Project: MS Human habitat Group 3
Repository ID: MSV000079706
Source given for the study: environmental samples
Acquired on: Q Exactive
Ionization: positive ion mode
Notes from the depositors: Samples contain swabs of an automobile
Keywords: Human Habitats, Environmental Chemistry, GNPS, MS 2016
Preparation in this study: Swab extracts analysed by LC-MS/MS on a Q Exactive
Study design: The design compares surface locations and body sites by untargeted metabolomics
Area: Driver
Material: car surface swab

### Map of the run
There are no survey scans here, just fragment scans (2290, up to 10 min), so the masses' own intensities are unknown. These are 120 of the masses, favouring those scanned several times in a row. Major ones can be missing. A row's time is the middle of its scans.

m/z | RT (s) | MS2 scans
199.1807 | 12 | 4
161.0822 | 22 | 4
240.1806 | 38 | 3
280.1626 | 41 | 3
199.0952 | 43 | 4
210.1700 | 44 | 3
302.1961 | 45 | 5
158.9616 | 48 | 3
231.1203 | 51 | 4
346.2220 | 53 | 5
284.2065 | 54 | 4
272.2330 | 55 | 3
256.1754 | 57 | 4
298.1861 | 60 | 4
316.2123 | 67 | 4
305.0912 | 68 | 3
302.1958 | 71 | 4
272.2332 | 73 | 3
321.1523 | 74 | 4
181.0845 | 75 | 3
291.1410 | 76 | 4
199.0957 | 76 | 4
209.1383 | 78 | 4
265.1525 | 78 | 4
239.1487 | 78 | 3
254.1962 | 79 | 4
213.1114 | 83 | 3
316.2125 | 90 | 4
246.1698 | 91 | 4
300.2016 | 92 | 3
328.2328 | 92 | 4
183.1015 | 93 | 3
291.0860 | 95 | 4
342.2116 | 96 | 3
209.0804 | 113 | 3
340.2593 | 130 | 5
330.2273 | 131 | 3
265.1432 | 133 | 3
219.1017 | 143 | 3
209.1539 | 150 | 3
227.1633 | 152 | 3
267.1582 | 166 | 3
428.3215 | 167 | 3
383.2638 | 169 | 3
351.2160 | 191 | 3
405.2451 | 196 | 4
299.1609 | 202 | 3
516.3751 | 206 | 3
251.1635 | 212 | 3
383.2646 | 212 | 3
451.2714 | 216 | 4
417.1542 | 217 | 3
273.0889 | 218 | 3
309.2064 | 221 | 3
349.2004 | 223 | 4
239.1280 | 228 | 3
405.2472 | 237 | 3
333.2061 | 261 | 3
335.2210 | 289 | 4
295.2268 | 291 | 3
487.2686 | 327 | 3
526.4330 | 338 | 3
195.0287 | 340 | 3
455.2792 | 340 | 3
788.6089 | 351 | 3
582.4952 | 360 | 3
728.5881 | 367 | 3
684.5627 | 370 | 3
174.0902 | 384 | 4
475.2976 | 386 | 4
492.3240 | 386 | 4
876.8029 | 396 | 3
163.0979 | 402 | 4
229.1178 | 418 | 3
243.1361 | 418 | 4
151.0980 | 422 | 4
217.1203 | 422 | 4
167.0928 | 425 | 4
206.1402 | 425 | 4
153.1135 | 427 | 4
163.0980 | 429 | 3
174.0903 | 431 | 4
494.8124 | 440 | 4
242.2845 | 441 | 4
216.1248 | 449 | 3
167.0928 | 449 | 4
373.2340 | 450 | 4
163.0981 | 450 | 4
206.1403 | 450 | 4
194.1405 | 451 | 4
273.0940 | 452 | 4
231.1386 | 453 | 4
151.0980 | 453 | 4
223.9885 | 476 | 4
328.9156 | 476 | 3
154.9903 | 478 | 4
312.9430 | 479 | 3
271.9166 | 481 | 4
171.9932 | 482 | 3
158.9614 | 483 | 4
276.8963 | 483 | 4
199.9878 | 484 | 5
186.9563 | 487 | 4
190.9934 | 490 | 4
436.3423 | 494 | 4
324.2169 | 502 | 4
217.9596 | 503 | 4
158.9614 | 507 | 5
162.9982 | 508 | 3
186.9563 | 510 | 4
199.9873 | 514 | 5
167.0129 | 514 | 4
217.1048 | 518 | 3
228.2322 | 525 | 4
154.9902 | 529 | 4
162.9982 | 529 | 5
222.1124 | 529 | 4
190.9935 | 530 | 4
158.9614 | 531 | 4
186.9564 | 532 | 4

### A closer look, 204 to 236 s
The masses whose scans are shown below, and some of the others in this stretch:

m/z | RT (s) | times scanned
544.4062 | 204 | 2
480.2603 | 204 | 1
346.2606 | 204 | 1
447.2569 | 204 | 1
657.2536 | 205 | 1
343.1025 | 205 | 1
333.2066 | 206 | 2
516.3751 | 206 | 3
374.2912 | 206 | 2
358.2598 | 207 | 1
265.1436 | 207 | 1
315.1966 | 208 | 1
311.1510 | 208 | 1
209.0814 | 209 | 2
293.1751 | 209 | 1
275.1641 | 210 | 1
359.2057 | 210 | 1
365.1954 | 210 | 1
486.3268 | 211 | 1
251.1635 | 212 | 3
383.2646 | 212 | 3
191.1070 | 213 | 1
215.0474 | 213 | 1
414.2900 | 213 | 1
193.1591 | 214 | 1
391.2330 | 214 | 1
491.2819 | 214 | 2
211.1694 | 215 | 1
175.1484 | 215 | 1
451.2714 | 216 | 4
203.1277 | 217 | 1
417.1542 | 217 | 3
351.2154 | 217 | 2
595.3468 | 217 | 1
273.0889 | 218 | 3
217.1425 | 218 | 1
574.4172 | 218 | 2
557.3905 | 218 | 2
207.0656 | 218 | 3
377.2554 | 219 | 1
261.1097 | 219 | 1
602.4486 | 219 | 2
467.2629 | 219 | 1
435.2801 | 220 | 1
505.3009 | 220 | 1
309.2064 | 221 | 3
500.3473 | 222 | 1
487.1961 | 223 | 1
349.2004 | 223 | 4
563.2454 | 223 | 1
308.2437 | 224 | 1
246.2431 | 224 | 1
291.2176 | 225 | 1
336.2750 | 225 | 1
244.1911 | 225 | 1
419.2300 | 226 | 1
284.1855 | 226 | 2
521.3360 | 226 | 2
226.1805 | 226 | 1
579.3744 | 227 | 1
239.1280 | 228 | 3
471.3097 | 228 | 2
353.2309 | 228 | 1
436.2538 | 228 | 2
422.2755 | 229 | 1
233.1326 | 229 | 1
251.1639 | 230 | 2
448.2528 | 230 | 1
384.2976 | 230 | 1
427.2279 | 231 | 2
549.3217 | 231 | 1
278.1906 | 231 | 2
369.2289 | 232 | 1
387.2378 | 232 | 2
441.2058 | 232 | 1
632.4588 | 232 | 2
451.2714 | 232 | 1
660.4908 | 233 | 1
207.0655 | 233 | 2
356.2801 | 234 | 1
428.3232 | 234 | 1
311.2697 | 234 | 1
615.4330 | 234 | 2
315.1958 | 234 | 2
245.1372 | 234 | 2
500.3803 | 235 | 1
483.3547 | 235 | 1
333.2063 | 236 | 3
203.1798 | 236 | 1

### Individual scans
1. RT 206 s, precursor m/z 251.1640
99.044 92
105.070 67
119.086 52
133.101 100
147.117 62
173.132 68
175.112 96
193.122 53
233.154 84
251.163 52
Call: Ion formula C15H23O3+; adduct and structure open. (p = 1.00).
Peaks:
m/z 99.044 C5H7O2+ loss of C10H16O
m/z 105.070 C8H9+ loss of C7H14O3
m/z 119.086 C9H11+ loss of C6H12O3
m/z 147.117 C11H15+ loss of C4H8O3
m/z 173.132 C13H17+ loss of C2H6O3
m/z 175.112 C12H15O+ loss of C3H8O2
m/z 193.122 C12H17O2+ loss of C3H6O
m/z 233.154 C15H21O2+ loss of H2O
m/z 251.163 C15H23O3+ precursor

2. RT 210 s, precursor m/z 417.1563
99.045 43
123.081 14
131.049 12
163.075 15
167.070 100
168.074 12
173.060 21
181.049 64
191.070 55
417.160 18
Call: Ion formula C22H25O8+; adduct and structure open. (p = 0.96).
Peaks:
m/z 99.045 C5H7O2+
m/z 123.081 C8H11O+
m/z 131.049 C9H7O+
m/z 163.075 C10H11O2+
m/z 167.070 C9H11O3+
m/z 173.060 C11H9O2+
m/z 181.049 C9H9O4+
m/z 191.070 C11H11O3+

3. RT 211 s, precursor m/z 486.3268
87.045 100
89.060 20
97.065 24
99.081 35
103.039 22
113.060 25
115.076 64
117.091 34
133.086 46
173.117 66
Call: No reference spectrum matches. Candidate ion formulas, none certain: C22H48NO10+ 0.49. Small ions: 173.117 C9H17O3+, 117.091 C6H13O2+, 115.076 C6H11O2+, 113.060 C6H9O2+, 103.039 C4H7O3+, 99.081 C6H11O+, 97.065 C6H9O+, 89.060 C4H9O2+, 87.045 C4H7O2+. Often a marker: 89.060 (polyethylene glycol unit); isomers are possible.

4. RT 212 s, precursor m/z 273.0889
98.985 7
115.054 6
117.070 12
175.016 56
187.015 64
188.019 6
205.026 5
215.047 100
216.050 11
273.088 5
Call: Best ion formula, uncertain: C12H18O5P+. (p = 0.78).
Peaks:
m/z 98.985 H4O4P+ loss of C12H14O
m/z 115.054 C9H7+
m/z 117.070 C9H9+ loss of C3H9O5P
m/z 175.016 C6H8O4P+ loss of C6H10O
m/z 187.015 C7H8O4P+ loss of C5H10O
m/z 205.026 C7H10O5P+ loss of C5H8
m/z 215.047 C9H12O4P+ loss of C3H6O
m/z 273.088 C12H18O5P+ precursor

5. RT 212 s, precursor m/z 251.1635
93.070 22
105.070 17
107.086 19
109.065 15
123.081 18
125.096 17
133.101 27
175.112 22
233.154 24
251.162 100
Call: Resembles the [M+H-H2O]+ spectrum of 5-hydroxyculmorin (CC1(C)C(O)CCC2(C)C3C(O)CC2(C)C(O)C31, m/z 237.1849); the precursor differs by +O -H2. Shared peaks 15, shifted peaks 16. Ion formula C15H23O3+. The formula is firmer than the structure.
Peaks:
m/z 93.070 C7H9+ loss of C8H14O3
m/z 105.070 C8H9+ loss of C7H14O3
m/z 107.086 C8H11+ loss of C7H12O3
m/z 109.065 C7H9O+ loss of C8H14O2
m/z 123.081 C8H11O+ loss of C7H12O2
m/z 125.096 C8H13O+ loss of C7H10O2
m/z 175.112 C12H15O+ loss of C3H8O2
m/z 233.154 C15H21O2+ loss of H2O
m/z 251.162 C15H23O3+ precursor

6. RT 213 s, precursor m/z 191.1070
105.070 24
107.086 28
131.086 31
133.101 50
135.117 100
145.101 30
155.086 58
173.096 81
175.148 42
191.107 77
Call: Ion formula C12H15O2+; adduct and structure open. (p = 0.99).
Peaks:
m/z 105.070 C8H9+ loss of C4H6O2
m/z 107.086 C8H11+ loss of C4H4O2
m/z 131.086 C10H11+ loss of C2H4O2
m/z 135.117 C10H15+ loss of C2O2
m/z 145.101 C11H13+ loss of CH2O2
m/z 155.086 C12H11+ loss of 2 H2O
m/z 173.096 C12H13O+ loss of H2O
m/z 191.107 C12H15O2+ precursor

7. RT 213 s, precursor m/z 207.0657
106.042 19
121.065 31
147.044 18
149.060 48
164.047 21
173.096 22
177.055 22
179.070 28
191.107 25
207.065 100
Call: Ion formula C11H11O4+; adduct and structure open. (p = 1.00).
Candidates, with the chance of each:
4-(hydroxymethyl)-5,7-dimethoxy-3H-2-benzofuran-1-one, COc1cc(OC)c2c(c1CO)COC2=O as [M+H-H2O]+ (7%)
5,7-dimethoxy-1-benzofuran-2-carbaldehyde, COc1cc(OC)c2oc(C=O)cc2c1 as [M+H]+ (4%)
not listed (89%)
Peaks:
m/z 106.042 C7H6O+•
m/z 121.065 C8H9O+ loss of C3H2O3
m/z 147.044 C9H7O2+ loss of C2H4O2
m/z 149.060 C9H9O2+ loss of C2H2O2
m/z 164.047 C9H8O3+•
m/z 177.055 C10H9O3+ loss of CH2O
m/z 179.070 C10H11O3+ loss of CO
m/z 207.065 C11H11O4+ precursor

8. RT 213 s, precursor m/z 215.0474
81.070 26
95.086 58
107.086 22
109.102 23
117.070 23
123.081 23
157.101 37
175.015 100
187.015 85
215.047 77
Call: Best ion formula, uncertain: C9H12O4P+. The call may need more than this one scan.

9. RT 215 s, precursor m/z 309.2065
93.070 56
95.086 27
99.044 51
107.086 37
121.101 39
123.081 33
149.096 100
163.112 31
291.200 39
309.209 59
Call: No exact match. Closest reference: FA 18:3;O2 ([M+H-H2O]+ 293.2111), shifted by +15.9949 (+O). (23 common, 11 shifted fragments) Ion formula C18H29O4+. Treat the relationship as a lead only.
Peaks:
m/z 93.070 C7H9+
m/z 95.086 C7H11+
m/z 99.044 C5H7O2+
m/z 107.086 C8H11+
m/z 121.101 C9H13+ loss of C9H16O4
m/z 123.081 C8H11O+ loss of C10H18O3
m/z 149.096 C10H13O+ loss of C8H16O3
m/z 163.112 C11H15O+ loss of C7H14O3
m/z 309.209 C18H29O4+ precursor

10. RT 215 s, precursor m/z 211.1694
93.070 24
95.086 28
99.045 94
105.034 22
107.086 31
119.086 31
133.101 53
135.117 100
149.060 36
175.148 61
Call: C13H23O2+; most likely C13H22O2 as [M+H]+. No structure assigned. (p = 0.97).
Peaks:
m/z 93.070 C7H9+ loss of C6H14O2
m/z 95.086 C7H11+ loss of C6H12O2
m/z 99.045 C5H7O2+ loss of C8H16
m/z 107.086 C8H11+ loss of C5H12O2
m/z 135.117 C10H15+ loss of C3H8O2
m/z 175.148 C13H19+ loss of 2 H2O

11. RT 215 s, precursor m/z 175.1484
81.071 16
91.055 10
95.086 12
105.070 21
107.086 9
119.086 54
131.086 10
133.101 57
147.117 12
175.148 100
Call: Comes out with scan 10, and the two masses fit one molecule, C13H22O2, as [M+H]+ there and [M+H-2H2O]+ here. That would make the ion C13H19+.
Peaks:
m/z 81.071 C6H9+ loss of C7H10
m/z 91.055 C7H7+ loss of C6H12
m/z 95.086 C7H11+ loss of C6H8
m/z 105.070 C8H9+ loss of C5H10
m/z 107.086 C8H11+ loss of C5H8
m/z 119.086 C9H11+ loss of C4H8
m/z 131.086 C10H11+ loss of C3H8
m/z 147.117 C11H15+ loss of C2H4
m/z 175.148 C13H19+ precursor

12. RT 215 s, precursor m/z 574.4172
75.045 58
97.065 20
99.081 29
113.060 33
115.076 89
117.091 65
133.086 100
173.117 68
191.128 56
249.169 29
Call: C27H60NO11+; most likely C27H56O11 as [M+NH4]+. No structure assigned. (p = 0.95).
Peaks:
m/z 75.045 C3H7O2+
m/z 97.065 C6H9O+
m/z 99.081 C6H11O+
m/z 113.060 C6H9O2+
m/z 115.076 C6H11O2+
m/z 117.091 C6H13O2+
m/z 173.117 C9H17O3+
m/z 191.128 C9H19O4+
m/z 249.169 C12H25O5+

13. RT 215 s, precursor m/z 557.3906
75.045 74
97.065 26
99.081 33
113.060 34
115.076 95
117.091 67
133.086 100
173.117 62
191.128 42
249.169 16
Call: Appears at about the same time as scan 12, and the two masses fit one molecule, C27H56O11, as [M+NH4]+ there and [M+H]+ here. That would make the ion C27H57O11+.
Peaks:
m/z 75.045 C3H7O2+
m/z 97.065 C6H9O+
m/z 99.081 C6H11O+
m/z 113.060 C6H9O2+
m/z 115.076 C6H11O2+
m/z 117.091 C6H13O2+
m/z 173.117 C9H17O3+
m/z 191.128 C9H19O4+
m/z 249.169 C12H25O5+

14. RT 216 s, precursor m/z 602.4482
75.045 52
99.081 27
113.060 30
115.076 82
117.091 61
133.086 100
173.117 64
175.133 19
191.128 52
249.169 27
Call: Best ion formula, uncertain: C29H64NO11+. (p = 0.53).
Peaks:
m/z 75.045 C3H7O2+
m/z 99.081 C6H11O+
m/z 113.060 C6H9O2+
m/z 115.076 C6H11O2+
m/z 117.091 C6H13O2+
m/z 173.117 C9H17O3+
m/z 175.133 C9H19O3+
m/z 191.128 C9H19O4+
m/z 249.169 C12H25O5+

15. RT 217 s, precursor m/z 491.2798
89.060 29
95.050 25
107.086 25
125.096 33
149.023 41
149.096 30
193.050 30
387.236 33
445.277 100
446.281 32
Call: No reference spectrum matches. No formula scored well. Small ions: 149.096 C10H13O+, 125.096 C8H13O+, 107.086 C8H11+, 95.050 C6H7O+, 89.060 C4H9O2+. Often a marker: 89.060 (polyethylene glycol unit); isomers are possible.

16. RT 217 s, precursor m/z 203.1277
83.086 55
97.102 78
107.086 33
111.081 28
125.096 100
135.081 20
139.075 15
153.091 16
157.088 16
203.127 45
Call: Tentatively COC(=O)CCCCCCCC(=O)O or a related isomer (C10H18O4, [M+H]+). (p = 0.50).
Candidates for C10H18O4 [M+H]+, with the chance of each:
COC(=O)CCCCCCCC(=O)O (26%)
Sebacic acid, O=C(O)CCCCCCCCC(=O)O (6%)
not listed (68%)
Peaks:
m/z 83.086 C6H11+ loss of C4H8O4
m/z 97.102 C7H13+ loss of C3H6O4
m/z 107.086 C8H11+
m/z 111.081 C7H11O+ loss of C3H8O3
m/z 125.096 C8H13O+ loss of C2H6O3
m/z 135.081 C9H11O+
m/z 139.075 C8H11O2+
m/z 153.091 C9H13O2+
m/z 203.127 C10H19O4+ precursor

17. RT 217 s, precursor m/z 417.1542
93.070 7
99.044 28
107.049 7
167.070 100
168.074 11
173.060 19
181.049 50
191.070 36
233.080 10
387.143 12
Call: Ion formula C22H25O8+; adduct and structure open. (p = 0.96).
Peaks:
m/z 93.070 C7H9+
m/z 99.044 C5H7O2+
m/z 107.049 C7H7O+
m/z 167.070 C9H11O3+
m/z 173.060 C11H9O2+
m/z 181.049 C9H9O4+
m/z 191.070 C11H11O3+
m/z 233.080 C13H13O4+ loss of C9H12O4
m/z 387.143 C21H23O7+ loss of CH2O

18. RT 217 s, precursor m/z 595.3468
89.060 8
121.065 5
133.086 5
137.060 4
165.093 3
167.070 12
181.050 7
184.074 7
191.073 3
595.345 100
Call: Elutes with scan 12, and the two masses fit one molecule, C27H56O11, as [M+NH4]+ there and [M+K]+ here. From this scan alone: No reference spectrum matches. No formula scored well. Small ions: 137.060 C8H9O2+, 121.065 C8H9O+, 89.060 C4H9O2+. Often a marker: 89.060 (polyethylene glycol unit); isomers are possible.

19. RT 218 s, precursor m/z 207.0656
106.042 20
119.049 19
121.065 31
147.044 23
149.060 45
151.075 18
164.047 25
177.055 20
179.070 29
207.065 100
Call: Ion formula C11H11O4+; adduct and structure open. (p = 1.00).
Candidates, with the chance of each:
4-(hydroxymethyl)-5,7-dimethoxy-3H-2-benzofuran-1-one, COc1cc(OC)c2c(c1CO)COC2=O as [M+H-H2O]+ (7%)
5,7-dimethoxy-1-benzofuran-2-carbaldehyde, COc1cc(OC)c2oc(C=O)cc2c1 as [M+H]+ (4%)
not listed (89%)
Peaks:
m/z 106.042 C7H6O+•
m/z 119.049 C8H7O+ loss of C3H4O3
m/z 121.065 C8H9O+ loss of C3H2O3
m/z 147.044 C9H7O2+ loss of C2H4O2
m/z 149.060 C9H9O2+ loss of C2H2O2
m/z 151.075 C9H11O2+ loss of C2O2
m/z 164.047 C9H8O3+•
m/z 177.055 C10H9O3+ loss of CH2O
m/z 179.070 C10H11O3+ loss of CO
m/z 207.065 C11H11O4+ precursor

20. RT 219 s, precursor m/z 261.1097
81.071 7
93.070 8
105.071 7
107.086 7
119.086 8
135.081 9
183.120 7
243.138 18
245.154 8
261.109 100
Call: Best ion formula, uncertain: C13H18NaO4+.

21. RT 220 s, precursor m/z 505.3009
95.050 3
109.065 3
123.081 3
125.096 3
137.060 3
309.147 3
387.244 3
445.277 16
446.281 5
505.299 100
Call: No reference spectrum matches. No formula scored well. Small ions: 125.096 C8H13O+, 123.081 C8H11O+, 109.065 C7H9O+, 95.050 C6H7O+.

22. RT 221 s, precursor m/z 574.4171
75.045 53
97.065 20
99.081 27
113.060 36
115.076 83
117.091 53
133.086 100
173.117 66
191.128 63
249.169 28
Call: C27H60NO11+; most likely C27H56O11 as [M+NH4]+. No structure assigned. (p = 0.93).
Peaks:
m/z 75.045 C3H7O2+
m/z 97.065 C6H9O+
m/z 99.081 C6H11O+
m/z 113.060 C6H9O2+
m/z 115.076 C6H11O2+
m/z 117.091 C6H13O2+
m/z 173.117 C9H17O3+
m/z 191.128 C9H19O4+
m/z 249.169 C12H25O5+

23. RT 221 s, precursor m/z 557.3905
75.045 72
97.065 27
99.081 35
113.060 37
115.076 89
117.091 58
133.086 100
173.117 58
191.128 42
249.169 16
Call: Comes out with scan 12, and the two masses fit one molecule, C27H56O11, as [M+NH4]+ there and [M+H]+ here. That would make the ion C27H57O11+.
Peaks:
m/z 75.045 C3H7O2+
m/z 97.065 C6H9O+
m/z 99.081 C6H11O+
m/z 113.060 C6H9O2+
m/z 115.076 C6H11O2+
m/z 117.091 C6H13O2+
m/z 173.117 C9H17O3+
m/z 191.128 C9H19O4+
m/z 249.169 C12H25O5+

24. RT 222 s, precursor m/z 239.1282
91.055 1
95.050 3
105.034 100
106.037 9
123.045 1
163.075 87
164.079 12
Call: C13H19O4+; most likely C13H18O4 as [M+H]+. No structure assigned. (p = 0.97). Class: Benzene and substituted derivatives.
Peaks:
m/z 105.034 C7H5O+ loss of C6H14O3
m/z 163.075 C10H11O2+ loss of C3H8O2

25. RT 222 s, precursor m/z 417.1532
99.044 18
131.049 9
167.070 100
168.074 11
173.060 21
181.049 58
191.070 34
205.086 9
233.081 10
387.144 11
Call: Ion formula C22H25O8+; adduct and structure open. (p = 0.96).
Peaks:
m/z 99.044 C5H7O2+
m/z 131.049 C9H7O+
m/z 167.070 C9H11O3+
m/z 173.060 C11H9O2+
m/z 181.049 C9H9O4+
m/z 191.070 C11H11O3+
m/z 205.086 C12H13O3+
m/z 233.081 C13H13O4+ loss of C9H12O4
m/z 387.144 C21H23O7+ loss of CH2O

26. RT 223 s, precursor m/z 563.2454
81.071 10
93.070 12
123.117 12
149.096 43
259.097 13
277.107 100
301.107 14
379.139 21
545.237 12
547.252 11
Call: [M+H]+ of C29H38O11; best candidate, uncertain: CC(C)Cc1cc(=O)c2c(O)cc(O)c(C3OC(CO)C(O)C(O)C3OC(=O)C3=CCC(C(C)(C)O)CC3)c2o1. (p = 0.68). Class: Benzopyrans.
Candidates for C29H38O11 [M+H]+, with the chance of each:
CC(C)Cc1cc(=O)c2c(O)cc(O)c(C3OC(CO)C(O)C(O)C3OC(=O)C3=CCC(C(C)(C)O)CC3)c2o1 (68%)
not listed (32%)
Peaks:
m/z 81.071 C6H9+
m/z 93.070 C7H9+
m/z 123.117 C9H15+
m/z 149.096 C10H13O+
m/z 259.097 C15H15O4+
m/z 277.107 C15H17O5+
m/z 301.107 C17H17O5+
m/z 379.139 C19H23O8+ loss of C10H16O3
m/z 545.237 C29H37O10+ loss of H2O

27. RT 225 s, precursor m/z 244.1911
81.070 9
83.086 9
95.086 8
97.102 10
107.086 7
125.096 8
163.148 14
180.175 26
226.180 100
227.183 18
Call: C13H26NO3+; most likely C13H25NO3 as [M+H]+. No structure assigned. (p = 0.97). Class: Fatty Acyls.
Candidates for C13H25NO3 [M+H]+, with the chance of each:
13-amino-13-oxotridecanoic acid, NC(=O)CCCCCCCCCCCC(=O)O (in silico) (21%)
not listed (79%)
Peaks:
m/z 81.070 C6H9+ loss of C7H17NO3
m/z 83.086 C6H11+ loss of C7H15NO3
m/z 95.086 C7H11+ loss of C6H15NO3
m/z 97.102 C7H13+ loss of C6H13NO3
m/z 107.086 C8H11+
m/z 125.096 C8H13O+ loss of C5H13NO2
m/z 163.148 C12H19+
m/z 180.175 C12H22N+ loss of CH2O2 + H2O
m/z 226.180 C13H24NO2+ loss of H2O

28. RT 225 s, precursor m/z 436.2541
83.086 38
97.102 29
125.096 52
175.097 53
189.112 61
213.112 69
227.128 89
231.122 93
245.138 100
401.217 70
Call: Ion formula C20H38NO9+; adduct and structure open. (p = 0.99). Class: Glycerolipids.
Peaks:
m/z 83.086 C6H11+
m/z 97.102 C7H13+
m/z 125.096 C8H13O+
m/z 175.097 C8H15O4+
m/z 189.112 C9H17O4+
m/z 213.112 C11H17O4+
m/z 227.128 C12H19O4+
m/z 231.122 C11H19O5+
m/z 245.138 C12H21O5+ loss of C8H17NO4
m/z 401.217 C20H33O8+ loss of H2O + NH3

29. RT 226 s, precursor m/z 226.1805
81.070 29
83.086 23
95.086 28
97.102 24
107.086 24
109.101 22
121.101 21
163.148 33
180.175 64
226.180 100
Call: Appears at about the same time as scan 27, and the two masses fit one molecule, C13H25NO3, as [M+H]+ there and [M+H-H2O]+ here. The ion is then C13H24NO2+.
Peaks:
m/z 81.070 C6H9+ loss of C7H15NO2
m/z 83.086 C6H11+ loss of C7H13NO2
m/z 95.086 C7H11+ loss of C6H13NO2
m/z 97.102 C7H13+ loss of C6H11NO2
m/z 107.086 C8H11+ loss of C5H13NO2
m/z 109.101 C8H13+ loss of C5H11NO2
m/z 121.101 C9H13+ loss of C4H11NO2
m/z 163.148 C12H19+ loss of CH5NO2
m/z 180.175 C12H22N+ loss of CH2O2
m/z 226.180 C13H24NO2+ precursor

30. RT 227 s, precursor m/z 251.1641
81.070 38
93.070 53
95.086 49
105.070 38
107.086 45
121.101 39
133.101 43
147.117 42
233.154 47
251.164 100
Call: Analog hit: 5-hydroxyculmorin | CC1(C)C(O)CCC2(C)C3C(O)CC2(C)C(O)C31 | [M+H-H2O]+ | delta +13.9793 | +O -H2. 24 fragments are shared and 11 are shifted. Ion formula C15H23O3+. The formula is firmer than the structure.
Peaks:
m/z 81.070 C6H9+ loss of C9H14O3
m/z 93.070 C7H9+ loss of C8H14O3
m/z 95.086 C7H11+ loss of C8H12O3
m/z 105.070 C8H9+ loss of C7H14O3
m/z 107.086 C8H11+ loss of C7H12O3
m/z 121.101 C9H13+ loss of C6H10O3
m/z 147.117 C11H15+ loss of C4H8O3
m/z 233.154 C15H21O2+ loss of H2O
m/z 251.164 C15H23O3+ precursor

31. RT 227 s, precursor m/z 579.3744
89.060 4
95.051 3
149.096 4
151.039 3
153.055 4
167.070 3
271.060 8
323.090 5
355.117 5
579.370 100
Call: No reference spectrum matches. No formula scored well. Small ions: 153.055 C8H9O3+, 89.060 C4H9O2+. Often a marker: 89.060 (polyethylene glycol unit); isomers are possible.

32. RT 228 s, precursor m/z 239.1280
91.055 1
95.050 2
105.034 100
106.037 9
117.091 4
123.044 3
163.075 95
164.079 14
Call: C13H19O4+; most likely C13H18O4 as [M+H]+. No structure assigned. (p = 0.97). Class: Benzene and substituted derivatives.
Peaks:
m/z 105.034 C7H5O+ loss of C6H14O3
m/z 117.091 C6H13O2+ loss of C7H6O2
m/z 163.075 C10H11O2+ loss of C3H8O2

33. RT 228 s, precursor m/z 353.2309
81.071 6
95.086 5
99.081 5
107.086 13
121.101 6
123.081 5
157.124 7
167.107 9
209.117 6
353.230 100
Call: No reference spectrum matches. No formula scored well. Small ions: 123.081 C8H11O+, 121.101 C9H13+, 107.086 C8H11+, 99.081 C6H11O+, 95.086 C7H11+, 81.071 C6H9+.

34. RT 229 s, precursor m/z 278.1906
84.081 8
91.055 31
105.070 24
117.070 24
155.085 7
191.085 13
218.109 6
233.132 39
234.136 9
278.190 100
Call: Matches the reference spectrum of Amitriptyline. Formula C20H23N, ion [M+H]+, structure C1(=CCCN(C)C)c2ccccc2CCc2ccccc21. Compound class: Benzenoids > Dibenzocycloheptenes.
Peaks:
m/z 84.081 C5H10N+ loss of C15H14
m/z 91.055 C7H7+ benzyl/tropylium
m/z 105.070 C8H9+ loss of C12H15N
m/z 117.070 C9H9+ loss of C11H15N
m/z 155.085 C12H11+ loss of C8H13N
m/z 191.085 C15H11+ loss of C5H13N
m/z 218.109 C17H14+•
m/z 233.132 C18H17+ loss of C2H7N
m/z 278.190 C20H24N+ precursor

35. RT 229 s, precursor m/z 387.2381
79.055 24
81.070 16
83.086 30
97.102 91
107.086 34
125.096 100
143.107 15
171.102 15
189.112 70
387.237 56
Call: Ion formula C20H35O7+; adduct and structure open. (p = 0.97).
Peaks:
m/z 79.055 C6H7+
m/z 81.070 C6H9+
m/z 83.086 C6H11+
m/z 97.102 C7H13+
m/z 107.086 C8H11+
m/z 125.096 C8H13O+
m/z 143.107 C8H15O2+
m/z 171.102 C9H15O3+
m/z 189.112 C9H17O4+ loss of C11H18O3
m/z 387.237 C20H35O7+ precursor

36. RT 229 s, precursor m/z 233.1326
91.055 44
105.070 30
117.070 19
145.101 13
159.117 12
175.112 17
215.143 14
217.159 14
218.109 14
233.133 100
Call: Ion formula C18H17+; adduct and structure open.

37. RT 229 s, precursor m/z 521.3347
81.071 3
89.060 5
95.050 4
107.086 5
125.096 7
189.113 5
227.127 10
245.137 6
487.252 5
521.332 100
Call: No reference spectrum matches. No formula scored well. Small ions: 125.096 C8H13O+, 107.086 C8H11+, 95.050 C6H7O+, 89.060 C4H9O2+, 81.071 C6H9+. Often a marker: 89.060 (polyethylene glycol unit); isomers are possible.

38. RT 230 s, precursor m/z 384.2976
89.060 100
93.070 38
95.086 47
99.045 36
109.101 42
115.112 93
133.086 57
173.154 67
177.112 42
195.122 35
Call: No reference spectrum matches. No formula scored well. Small ions: 173.154 C10H21O2+, 115.112 C7H15O+, 109.101 C8H13+, 99.045 C5H7O2+, 95.086 C7H11+, 93.070 C7H9+, 89.060 C4H9O2+. Often a marker: 89.060 (polyethylene glycol unit); isomers are possible.

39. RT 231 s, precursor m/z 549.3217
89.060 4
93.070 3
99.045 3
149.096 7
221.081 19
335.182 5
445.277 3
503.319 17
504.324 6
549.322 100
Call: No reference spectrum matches. No formula scored well. Small ions: 149.096 C10H13O+, 99.045 C5H7O2+, 93.070 C7H9+, 89.060 C4H9O2+. Often a marker: 89.060 (polyethylene glycol unit); isomers are possible.

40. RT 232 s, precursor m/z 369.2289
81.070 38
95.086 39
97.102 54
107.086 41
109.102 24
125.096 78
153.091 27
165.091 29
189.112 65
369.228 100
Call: Ion formula C20H33O6+; adduct and structure open. (p = 1.00).
Peaks:
m/z 81.070 C6H9+
m/z 95.086 C7H11+
m/z 97.102 C7H13+
m/z 107.086 C8H11+
m/z 109.102 C8H13+
m/z 125.096 C8H13O+
m/z 153.091 C9H13O2+
m/z 165.091 C10H13O2+
m/z 189.112 C9H17O4+ loss of C11H16O2
m/z 369.228 C20H33O6+ precursor

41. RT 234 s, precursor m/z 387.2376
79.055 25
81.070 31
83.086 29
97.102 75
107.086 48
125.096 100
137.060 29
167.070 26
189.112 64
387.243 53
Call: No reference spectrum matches. Candidate ion formulas, none certain: C20H35O7+ 0.84. The first would be C20H34O7 as [M+H]+. If C20H35O7+: fragment formulas: 189.112 C9H17O4+, 167.070 C9H11O3+, 137.060 C8H9O2+, 125.096 C8H13O+, 107.086 C8H11+, 97.102 C7H13+, 83.086 C6H11+, 81.070 C6H9+, 79.055 C6H7+.

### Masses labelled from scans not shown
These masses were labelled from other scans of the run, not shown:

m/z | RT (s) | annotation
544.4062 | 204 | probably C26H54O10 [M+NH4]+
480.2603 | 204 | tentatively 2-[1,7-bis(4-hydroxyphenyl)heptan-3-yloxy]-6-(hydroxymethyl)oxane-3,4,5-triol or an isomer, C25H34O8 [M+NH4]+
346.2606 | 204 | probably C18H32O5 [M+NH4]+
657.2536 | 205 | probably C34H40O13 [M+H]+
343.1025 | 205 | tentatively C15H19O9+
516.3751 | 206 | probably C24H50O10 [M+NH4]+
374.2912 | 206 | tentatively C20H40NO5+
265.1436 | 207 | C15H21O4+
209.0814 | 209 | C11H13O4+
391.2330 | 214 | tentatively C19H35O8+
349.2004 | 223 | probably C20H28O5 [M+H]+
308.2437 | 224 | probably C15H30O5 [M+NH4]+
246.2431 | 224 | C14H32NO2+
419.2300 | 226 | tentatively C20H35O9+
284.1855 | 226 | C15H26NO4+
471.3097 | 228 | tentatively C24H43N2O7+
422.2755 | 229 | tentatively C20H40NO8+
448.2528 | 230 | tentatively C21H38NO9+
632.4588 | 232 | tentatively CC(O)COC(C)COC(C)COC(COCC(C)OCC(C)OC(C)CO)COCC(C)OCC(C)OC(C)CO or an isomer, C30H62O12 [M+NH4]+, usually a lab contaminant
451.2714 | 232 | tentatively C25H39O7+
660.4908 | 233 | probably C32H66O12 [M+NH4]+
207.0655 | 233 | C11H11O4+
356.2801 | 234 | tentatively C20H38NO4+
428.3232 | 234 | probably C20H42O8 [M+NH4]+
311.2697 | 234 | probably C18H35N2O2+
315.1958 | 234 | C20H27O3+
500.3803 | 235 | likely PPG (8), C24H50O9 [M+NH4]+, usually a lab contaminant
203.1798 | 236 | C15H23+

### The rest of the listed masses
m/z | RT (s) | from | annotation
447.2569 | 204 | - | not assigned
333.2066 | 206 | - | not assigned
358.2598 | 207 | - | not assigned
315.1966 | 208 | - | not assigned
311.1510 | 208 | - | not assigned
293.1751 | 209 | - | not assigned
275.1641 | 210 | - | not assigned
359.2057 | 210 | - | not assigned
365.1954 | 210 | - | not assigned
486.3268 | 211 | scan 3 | not assigned
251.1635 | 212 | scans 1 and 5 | C15H23O3+
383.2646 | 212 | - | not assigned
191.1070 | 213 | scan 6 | C12H15O2+
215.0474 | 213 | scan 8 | tentatively C9H12O4P+
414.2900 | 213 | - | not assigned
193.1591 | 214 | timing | probably [M+H-H2O]+ of the molecule that gives 211.1694 (C13H22O2)
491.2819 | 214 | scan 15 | not assigned
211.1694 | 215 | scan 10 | probably C13H22O2 [M+H]+
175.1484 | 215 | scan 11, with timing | probably [M+H-2H2O]+ of the molecule that gives 211.1694 (C13H22O2)
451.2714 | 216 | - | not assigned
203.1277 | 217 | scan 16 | tentatively COC(=O)CCCCCCCC(=O)O or an isomer, C10H18O4 [M+H]+
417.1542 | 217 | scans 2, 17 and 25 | C22H25O8+
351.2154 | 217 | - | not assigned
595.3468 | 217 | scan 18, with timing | probably [M+K]+ of the molecule that gives 557.3905 (C27H56O11)
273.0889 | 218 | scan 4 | tentatively C12H18O5P+
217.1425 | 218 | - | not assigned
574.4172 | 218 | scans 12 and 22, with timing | probably [M+NH4]+ of the molecule that gives 557.3905 (C27H56O11)
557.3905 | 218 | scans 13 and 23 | probably C27H56O11 [M+H]+
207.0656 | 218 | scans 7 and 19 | C11H11O4+
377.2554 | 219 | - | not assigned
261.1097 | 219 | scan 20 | tentatively C13H18NaO4+
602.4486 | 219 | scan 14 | tentatively C29H64NO11+
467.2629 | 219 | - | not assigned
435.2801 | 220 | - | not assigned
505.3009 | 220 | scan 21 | not assigned
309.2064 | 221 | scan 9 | C18H29O4+
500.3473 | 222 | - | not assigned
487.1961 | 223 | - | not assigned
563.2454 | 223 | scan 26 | tentatively CC(C)Cc1cc(=O)c2c(O)cc(O)c(C3OC(CO)C(O)C(O)C3OC(=O)C3=CCC(C(C)(C)O)CC3)c2o1, C29H38O11 [M+H]+
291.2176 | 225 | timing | probably [M+H]+ of the molecule that gives 308.2437 (C15H30O5)
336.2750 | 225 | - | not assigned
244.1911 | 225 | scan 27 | probably C13H25NO3 [M+H]+
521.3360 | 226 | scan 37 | not assigned
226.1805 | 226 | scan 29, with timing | probably [M+H-H2O]+ of the molecule that gives 244.1911 (C13H25NO3)
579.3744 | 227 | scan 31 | not assigned
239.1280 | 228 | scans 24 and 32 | probably C13H18O4 [M+H]+
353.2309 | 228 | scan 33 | not assigned
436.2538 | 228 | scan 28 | C20H38NO9+
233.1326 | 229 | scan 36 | probably C18H17+
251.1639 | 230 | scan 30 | C15H23O3+
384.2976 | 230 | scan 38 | not assigned
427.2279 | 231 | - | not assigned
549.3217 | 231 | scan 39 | not assigned
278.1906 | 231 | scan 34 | putatively Amitriptyline, C20H23N [M+H]+
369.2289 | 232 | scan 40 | C20H33O6+
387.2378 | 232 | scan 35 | C20H35O7+
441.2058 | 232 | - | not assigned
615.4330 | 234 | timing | probably [M+H]+ of the molecule that gives 632.4588 (C30H62O12), usually a lab contaminant
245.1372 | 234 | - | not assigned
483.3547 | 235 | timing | probably [M+H]+ of the molecule that gives 500.3803 (likely PPG (8)), usually a lab contaminant
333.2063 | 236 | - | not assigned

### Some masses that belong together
- At 215 s, 3 masses probably come from one molecule, C13H22O2: 211.1694 [M+H]+, 193.1591 [M+H-H2O]+ and 175.1484 [M+H-2H2O]+.
- At 218 s, 3 masses probably come from one molecule, C27H56O11: 557.3905 [M+H]+, 574.4172 [M+NH4]+ and 595.3468 [M+K]+.
- At 224 s, 2 masses probably come from one molecule, C15H30O5: 308.2437 [M+NH4]+ and 291.2176 [M+H]+.
- At 225 s, 2 masses probably come from one molecule, C13H25NO3: 244.1911 [M+H]+ and 226.1805 [M+H-H2O]+.
- At 232 s, 2 masses probably come from one molecule, tentatively CC(O)COC(C)COC(C)COC(COCC(C)OCC(C)OC(C)CO)COCC(C)OCC(C)OC(C)CO or an isomer (C30H62O12), usually a lab contaminant: 632.4588 [M+NH4]+ and 615.4330 [M+H]+.
- At 235 s, 2 masses probably come from one molecule, likely PPG (8) (C24H50O9), usually a lab contaminant: 500.3803 [M+NH4]+ and 483.3547 [M+H]+.